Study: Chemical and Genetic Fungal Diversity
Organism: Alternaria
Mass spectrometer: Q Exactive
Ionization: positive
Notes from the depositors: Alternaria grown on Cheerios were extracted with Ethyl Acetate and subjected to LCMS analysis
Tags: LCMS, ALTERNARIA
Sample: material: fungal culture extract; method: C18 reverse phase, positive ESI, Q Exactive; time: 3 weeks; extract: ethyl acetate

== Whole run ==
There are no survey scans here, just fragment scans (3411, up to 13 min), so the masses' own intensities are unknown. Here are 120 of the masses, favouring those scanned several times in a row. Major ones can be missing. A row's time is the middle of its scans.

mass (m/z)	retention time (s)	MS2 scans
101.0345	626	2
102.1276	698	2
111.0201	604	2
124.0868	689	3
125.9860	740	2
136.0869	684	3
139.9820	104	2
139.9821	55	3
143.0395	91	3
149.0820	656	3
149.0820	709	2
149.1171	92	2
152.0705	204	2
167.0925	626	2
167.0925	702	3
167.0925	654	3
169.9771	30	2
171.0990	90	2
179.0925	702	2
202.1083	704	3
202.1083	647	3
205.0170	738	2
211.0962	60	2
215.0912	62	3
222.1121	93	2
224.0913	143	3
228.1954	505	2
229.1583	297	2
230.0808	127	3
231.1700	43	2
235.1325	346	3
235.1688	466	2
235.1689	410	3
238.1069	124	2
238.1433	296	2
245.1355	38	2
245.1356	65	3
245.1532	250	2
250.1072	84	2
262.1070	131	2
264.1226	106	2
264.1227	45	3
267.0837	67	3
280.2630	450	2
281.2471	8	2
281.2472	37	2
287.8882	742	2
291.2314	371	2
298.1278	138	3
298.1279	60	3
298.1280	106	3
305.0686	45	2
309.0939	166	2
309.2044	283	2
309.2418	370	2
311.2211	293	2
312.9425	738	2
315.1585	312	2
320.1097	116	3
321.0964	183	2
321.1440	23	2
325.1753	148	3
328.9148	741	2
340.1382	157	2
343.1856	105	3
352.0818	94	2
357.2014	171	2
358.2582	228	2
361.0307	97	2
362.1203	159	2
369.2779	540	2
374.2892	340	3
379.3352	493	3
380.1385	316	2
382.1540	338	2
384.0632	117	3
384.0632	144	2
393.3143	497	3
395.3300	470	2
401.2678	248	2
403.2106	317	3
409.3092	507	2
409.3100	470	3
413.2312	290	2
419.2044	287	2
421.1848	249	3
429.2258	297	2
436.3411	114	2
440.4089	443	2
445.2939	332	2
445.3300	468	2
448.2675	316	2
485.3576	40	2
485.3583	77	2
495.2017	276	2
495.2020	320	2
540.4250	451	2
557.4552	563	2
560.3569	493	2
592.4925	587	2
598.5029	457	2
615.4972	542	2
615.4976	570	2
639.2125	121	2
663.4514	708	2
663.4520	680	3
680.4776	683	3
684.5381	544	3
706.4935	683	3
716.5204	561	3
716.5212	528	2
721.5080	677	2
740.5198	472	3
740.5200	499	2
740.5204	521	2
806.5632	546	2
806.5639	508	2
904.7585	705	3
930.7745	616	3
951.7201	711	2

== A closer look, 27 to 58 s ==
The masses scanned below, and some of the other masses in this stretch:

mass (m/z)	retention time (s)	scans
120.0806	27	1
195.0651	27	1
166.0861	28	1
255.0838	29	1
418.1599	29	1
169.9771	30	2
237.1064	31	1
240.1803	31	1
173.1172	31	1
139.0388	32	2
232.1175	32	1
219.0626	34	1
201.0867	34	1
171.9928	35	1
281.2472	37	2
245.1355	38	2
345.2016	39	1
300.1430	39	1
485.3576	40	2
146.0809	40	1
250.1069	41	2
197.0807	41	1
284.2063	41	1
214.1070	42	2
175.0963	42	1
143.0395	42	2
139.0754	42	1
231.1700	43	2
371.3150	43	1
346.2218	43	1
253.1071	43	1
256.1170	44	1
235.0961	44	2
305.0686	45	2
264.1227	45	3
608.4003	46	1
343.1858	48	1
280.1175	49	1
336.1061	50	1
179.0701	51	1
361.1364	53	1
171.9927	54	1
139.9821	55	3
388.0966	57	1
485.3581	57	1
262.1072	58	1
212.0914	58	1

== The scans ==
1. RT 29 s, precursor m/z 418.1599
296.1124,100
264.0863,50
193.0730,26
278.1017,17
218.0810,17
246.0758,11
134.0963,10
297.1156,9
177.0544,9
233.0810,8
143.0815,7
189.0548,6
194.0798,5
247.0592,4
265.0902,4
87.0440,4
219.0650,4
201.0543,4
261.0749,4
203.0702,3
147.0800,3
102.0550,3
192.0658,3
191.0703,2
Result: Assigned product ions: 296.1124 C14H18NO6+, 278.1017 C14H16NO5+, 264.0863 C13H14NO5+. Best ion formula, uncertain: C20H24N3O7+. Confidence 0.61.

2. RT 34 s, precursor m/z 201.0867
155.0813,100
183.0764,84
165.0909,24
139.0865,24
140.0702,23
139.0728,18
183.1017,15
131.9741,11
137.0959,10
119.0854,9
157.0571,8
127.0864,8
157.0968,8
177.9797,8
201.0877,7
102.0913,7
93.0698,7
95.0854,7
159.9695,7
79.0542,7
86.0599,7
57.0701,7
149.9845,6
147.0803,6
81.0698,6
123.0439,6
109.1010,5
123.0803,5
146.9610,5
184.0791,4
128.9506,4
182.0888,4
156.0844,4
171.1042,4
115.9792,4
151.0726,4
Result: Peaks explained: 183.0764 C8H11N2O3+, 155.0813 C7H11N2O2+. Ion formula C8H13N2O4+; adduct and structure open. Confidence 0.96.

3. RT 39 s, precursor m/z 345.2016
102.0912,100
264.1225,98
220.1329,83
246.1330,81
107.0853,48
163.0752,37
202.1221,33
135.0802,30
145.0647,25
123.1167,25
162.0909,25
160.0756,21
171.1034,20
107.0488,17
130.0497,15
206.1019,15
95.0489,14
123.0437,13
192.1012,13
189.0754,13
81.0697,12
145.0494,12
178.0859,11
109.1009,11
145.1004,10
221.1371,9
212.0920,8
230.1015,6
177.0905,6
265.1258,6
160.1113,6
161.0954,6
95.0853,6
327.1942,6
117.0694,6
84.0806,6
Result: Peaks explained: 264.1225 C14H18NO4+, 246.1330 C11H20NO5+, 220.1329 C13H18NO2+, 102.0912 C5H12NO+. Formula C16H28N2O6 ([M+H]+), rings plus double bonds: 4. No structure assigned.

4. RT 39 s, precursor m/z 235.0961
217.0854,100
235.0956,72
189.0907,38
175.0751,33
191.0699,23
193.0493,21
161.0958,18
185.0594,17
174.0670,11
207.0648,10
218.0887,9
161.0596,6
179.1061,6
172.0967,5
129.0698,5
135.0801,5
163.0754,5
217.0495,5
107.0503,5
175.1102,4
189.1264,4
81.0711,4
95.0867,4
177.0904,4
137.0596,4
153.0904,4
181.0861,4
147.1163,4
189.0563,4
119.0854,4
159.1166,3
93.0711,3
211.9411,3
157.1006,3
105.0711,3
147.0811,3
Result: Assigned product ions: 217.0854 C13H13O3+, 189.0907 C12H13O2+, 175.0751 C11H11O2+. Ion C13H15O4+, likely [M+H]+ of C13H14O4; structure open. Confidence 0.82.

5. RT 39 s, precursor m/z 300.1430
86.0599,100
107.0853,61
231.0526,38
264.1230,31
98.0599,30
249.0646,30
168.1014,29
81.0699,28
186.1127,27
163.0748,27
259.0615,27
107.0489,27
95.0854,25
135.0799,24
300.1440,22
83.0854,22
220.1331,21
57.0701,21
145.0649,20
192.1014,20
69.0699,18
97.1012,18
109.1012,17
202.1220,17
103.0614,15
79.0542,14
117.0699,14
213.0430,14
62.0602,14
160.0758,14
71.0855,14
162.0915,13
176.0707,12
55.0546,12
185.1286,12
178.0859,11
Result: Mass differences fit 2 H2O to 264.1230, C5H8O4 to 168.1014. Assigned ions: 264.1230 C14H18NO4+, 107.0853 C8H11+, 86.0599 C4H8NO+. Best ion formula, uncertain: C14H22NO6+. Confidence 0.84.

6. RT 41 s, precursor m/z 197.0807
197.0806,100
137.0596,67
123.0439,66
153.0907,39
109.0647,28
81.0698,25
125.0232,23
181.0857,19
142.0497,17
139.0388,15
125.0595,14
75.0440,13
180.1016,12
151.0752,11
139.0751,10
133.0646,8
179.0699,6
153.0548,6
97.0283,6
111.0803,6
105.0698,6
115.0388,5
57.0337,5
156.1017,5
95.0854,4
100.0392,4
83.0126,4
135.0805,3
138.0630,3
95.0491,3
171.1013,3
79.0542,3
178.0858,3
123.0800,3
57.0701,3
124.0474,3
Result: Fragment formulas: 153.0907 C9H13O2+, 137.0596 C8H9O2+, 123.0439 C7H7O2+. Ion formula C10H13O4+; adduct and structure open. Confidence 1.00.

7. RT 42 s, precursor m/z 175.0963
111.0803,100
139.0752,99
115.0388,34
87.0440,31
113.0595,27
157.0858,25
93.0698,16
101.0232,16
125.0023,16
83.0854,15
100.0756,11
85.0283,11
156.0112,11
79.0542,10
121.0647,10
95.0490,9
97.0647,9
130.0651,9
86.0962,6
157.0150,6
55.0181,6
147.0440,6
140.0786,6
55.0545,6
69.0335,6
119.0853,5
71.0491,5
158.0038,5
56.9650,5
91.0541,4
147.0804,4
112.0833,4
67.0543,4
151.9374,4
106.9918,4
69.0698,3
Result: Fragments: 139.0752 C8H11O2+, 111.0803 C7H11O+. Ion C8H15O4+, likely [M+H]+ of C8H14O4; structure open. Confidence 0.97.

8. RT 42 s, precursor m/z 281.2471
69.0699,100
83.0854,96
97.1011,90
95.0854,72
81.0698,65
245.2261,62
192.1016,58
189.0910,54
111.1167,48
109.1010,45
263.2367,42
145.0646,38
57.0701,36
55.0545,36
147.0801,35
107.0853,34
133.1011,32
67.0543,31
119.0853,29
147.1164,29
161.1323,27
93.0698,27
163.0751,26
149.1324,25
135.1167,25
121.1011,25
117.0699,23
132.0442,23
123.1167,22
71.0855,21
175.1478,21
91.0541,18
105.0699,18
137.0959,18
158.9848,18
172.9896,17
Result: Fragments: 97.1011 C7H13+, 95.0854 C7H11+, 83.0854 C6H11+, 69.0699 C5H9+. Ion formula C18H33O2+; adduct and structure open. Confidence 1.00.

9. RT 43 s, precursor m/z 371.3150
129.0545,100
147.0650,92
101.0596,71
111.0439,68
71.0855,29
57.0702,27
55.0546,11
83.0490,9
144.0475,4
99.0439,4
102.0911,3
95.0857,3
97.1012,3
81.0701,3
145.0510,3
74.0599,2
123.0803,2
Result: Fragment formulas: 147.0650 C6H11O4+, 129.0545 C6H9O3+. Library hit: Di(2-ethylhexyl) adipate; C22H42O4; [M+H]+; CCCCC(CC)COC(=O)CCCCC(=O)OCC(CC)CCCC.

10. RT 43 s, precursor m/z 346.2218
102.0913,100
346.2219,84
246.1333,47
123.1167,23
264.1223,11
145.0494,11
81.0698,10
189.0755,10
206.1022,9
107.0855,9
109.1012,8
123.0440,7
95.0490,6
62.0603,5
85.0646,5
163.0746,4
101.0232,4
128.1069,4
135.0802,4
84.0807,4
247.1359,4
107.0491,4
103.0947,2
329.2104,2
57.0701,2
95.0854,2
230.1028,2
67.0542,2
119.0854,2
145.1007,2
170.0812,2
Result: Assigned ions: 246.1333 C11H20NO5+, 189.0755 C8H13O5+, 145.0494 C6H9O4+, 123.1167 C9H15+, 102.0913 C5H12NO+, 81.0698 C6H9+. Ion C17H32NO6+, likely [M+H]+ of C17H31NO6; structure open. Confidence 0.98.
Candidates for C17H31NO6 [M+H]+, with the chance of each: CC1(C)CC(O)CC(C)(C)N1CCOC(=O)CCC(=O)OCCO (in silico): 16% | COC(=O)CC(OCCN1C(C)(C)CC(O)CC1(C)C)C(=O)OC: 3% | something else: 81%

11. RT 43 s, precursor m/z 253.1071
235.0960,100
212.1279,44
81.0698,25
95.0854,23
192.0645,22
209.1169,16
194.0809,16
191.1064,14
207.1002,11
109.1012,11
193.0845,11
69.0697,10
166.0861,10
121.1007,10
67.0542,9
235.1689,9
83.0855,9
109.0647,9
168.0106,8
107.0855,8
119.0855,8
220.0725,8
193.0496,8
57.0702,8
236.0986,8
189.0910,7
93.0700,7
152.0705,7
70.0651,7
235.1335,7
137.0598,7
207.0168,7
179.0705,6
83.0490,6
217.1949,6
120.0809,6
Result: Peaks explained: 235.0960 C13H15O4+, 209.1169 C12H17O3+, 95.0854 C7H11+, 81.0698 C6H9+. Ion C13H17O5+, likely [M+H]+ of C13H16O5; structure open. Confidence 0.95.

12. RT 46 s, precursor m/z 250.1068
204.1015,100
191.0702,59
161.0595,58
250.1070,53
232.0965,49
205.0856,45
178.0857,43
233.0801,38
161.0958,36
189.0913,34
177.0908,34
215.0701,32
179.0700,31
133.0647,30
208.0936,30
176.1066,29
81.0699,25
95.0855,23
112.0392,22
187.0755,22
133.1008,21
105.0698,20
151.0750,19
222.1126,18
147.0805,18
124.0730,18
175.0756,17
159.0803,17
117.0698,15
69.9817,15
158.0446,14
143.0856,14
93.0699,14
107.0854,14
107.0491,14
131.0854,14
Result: Ion formula C13H16NO4+; adduct and structure open. Confidence 0.98.

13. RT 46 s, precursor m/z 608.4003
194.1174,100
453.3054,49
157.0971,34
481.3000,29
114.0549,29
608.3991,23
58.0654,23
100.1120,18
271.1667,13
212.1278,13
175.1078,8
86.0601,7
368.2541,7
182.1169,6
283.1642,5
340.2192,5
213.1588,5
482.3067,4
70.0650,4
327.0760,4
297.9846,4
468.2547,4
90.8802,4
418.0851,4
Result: Fragments: 481.3000 C24H41N4O6+, 453.3054 C23H41N4O5+, 194.1174 C11H16NO2+, 157.0971 C7H13N2O2+. Ion C31H54N5O7+, likely [M+H]+ of C31H53N5O7; structure open. Confidence 0.98.
Candidates for C31H53N5O7 [M+H]+, with the chance of each: CCC(C)C1NC(=O)C2CCCN2C(=O)C(C(C)CC)OC(=O)CCNC(=O)C(C)N(C)C(=O)C(C(C)CC)N(C)C1=O: 7% | CCC(C)C1N=C(O)C2CCCN2C(=O)C(CC(C)C)OC(=O)CCN=C(O)C(C)N(C)C(=O)C(C(C)CC)N(C)C1=O: 6% | something else: 87%

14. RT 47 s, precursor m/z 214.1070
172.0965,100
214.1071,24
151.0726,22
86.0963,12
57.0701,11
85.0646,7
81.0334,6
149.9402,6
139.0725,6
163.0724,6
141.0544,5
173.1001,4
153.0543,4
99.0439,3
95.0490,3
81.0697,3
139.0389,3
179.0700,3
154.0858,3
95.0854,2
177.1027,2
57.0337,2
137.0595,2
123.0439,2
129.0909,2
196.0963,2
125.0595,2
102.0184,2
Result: Peaks explained: 172.0965 C8H14NO3+, 86.0963 C5H12N+, 57.0701 C4H9+. Ion formula C10H16NO4+; adduct and structure open. Confidence 0.99.

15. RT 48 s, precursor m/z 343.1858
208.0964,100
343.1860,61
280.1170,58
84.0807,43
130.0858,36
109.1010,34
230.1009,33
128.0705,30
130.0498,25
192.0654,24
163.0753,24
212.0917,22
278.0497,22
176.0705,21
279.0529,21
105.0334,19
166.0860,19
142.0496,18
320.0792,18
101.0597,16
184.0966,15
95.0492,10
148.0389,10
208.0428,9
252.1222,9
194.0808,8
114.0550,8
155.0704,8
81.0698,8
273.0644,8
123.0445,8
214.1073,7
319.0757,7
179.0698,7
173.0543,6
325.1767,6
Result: Fragments: 280.1170 C14H18NO5+, 208.0964 C11H14NO3+, 130.0858 C6H12NO2+, 128.0705 C6H10NO2+, 109.1010 C8H13+, 84.0807 C5H10N+. Ion formula C16H27N2O6+; adduct and structure open. Confidence 0.91.

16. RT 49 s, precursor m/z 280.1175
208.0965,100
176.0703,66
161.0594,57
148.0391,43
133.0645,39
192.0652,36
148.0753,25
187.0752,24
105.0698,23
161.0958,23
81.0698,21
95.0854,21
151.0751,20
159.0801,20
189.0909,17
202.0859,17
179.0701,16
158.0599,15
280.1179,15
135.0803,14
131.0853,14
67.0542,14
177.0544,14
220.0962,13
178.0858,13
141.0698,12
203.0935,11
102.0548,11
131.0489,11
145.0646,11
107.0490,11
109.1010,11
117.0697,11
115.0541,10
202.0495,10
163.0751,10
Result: Ion formula C14H18NO5+; adduct and structure open. Confidence 0.99.

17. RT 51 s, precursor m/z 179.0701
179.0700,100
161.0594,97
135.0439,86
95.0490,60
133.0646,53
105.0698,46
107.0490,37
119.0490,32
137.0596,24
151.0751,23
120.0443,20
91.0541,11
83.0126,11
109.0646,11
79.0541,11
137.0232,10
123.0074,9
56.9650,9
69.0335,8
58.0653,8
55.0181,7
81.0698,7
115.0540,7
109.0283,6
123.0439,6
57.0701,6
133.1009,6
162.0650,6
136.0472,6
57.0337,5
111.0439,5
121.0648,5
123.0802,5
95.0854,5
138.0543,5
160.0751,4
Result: Fragment formulas: 161.0594 C10H9O2+, 135.0439 C8H7O2+. Ion formula C10H11O3+; adduct and structure open. Confidence 1.00.

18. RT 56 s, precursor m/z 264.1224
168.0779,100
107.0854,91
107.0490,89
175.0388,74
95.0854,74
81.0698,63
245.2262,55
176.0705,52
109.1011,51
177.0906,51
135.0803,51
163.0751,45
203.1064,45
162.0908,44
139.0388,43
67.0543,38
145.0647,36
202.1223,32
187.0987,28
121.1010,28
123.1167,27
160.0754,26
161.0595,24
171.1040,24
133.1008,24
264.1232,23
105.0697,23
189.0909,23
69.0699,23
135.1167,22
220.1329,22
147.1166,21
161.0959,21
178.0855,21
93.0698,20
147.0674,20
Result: Assigned product ions: 107.0854 C8H11+, 107.0490 C7H7O+. Best ion formula, uncertain: C14H18NO4+. Confidence 0.78.

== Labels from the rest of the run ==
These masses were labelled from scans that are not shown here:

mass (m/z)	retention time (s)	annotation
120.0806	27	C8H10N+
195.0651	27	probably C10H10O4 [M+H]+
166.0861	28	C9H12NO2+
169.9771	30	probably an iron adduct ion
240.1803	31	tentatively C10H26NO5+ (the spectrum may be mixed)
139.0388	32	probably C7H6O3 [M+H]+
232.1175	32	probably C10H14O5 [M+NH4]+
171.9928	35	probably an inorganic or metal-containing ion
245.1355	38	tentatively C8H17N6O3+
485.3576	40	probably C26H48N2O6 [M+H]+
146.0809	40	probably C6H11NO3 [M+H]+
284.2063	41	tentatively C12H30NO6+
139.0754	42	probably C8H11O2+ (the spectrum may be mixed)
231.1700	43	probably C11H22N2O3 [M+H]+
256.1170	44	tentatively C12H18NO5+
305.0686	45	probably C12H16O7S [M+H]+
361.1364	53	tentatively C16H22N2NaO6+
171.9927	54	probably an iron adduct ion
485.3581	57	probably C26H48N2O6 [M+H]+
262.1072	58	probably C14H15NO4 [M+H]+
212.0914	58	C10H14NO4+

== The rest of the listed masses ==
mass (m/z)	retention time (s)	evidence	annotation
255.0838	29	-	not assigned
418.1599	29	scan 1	tentatively C20H24N3O7+
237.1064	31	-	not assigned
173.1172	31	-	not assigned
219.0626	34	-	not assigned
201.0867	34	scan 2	C8H13N2O4+
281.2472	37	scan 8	C18H33O2+
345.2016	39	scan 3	probably C16H28N2O6 [M+H]+
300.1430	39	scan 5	tentatively C14H22NO6+
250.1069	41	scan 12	C13H16NO4+
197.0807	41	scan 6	C10H13O4+
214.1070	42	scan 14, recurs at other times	C10H16NO4+ (perhaps background, or a peak's tail)
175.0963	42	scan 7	probably C8H14O4 [M+H]+
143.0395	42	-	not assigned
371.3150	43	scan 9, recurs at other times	putatively Di(2-ethylhexyl) adipate, C22H42O4 [M+H]+, usually a lab contaminant (perhaps background, or a peak's tail)
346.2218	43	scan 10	probably C17H31NO6 [M+H]+
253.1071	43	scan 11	probably C13H16O5 [M+H]+
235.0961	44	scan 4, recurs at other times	probably C13H14O4 [M+H]+ (perhaps background, or a peak's tail)
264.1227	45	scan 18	tentatively C14H18NO4+
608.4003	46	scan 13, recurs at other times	probably C31H53N5O7 [M+H]+ (perhaps background, or a peak's tail)
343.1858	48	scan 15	C16H27N2O6+
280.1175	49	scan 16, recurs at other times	C14H18NO5+ (perhaps background, or a peak's tail)
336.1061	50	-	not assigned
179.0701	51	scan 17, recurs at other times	C10H11O3+ (perhaps background, or a peak's tail)
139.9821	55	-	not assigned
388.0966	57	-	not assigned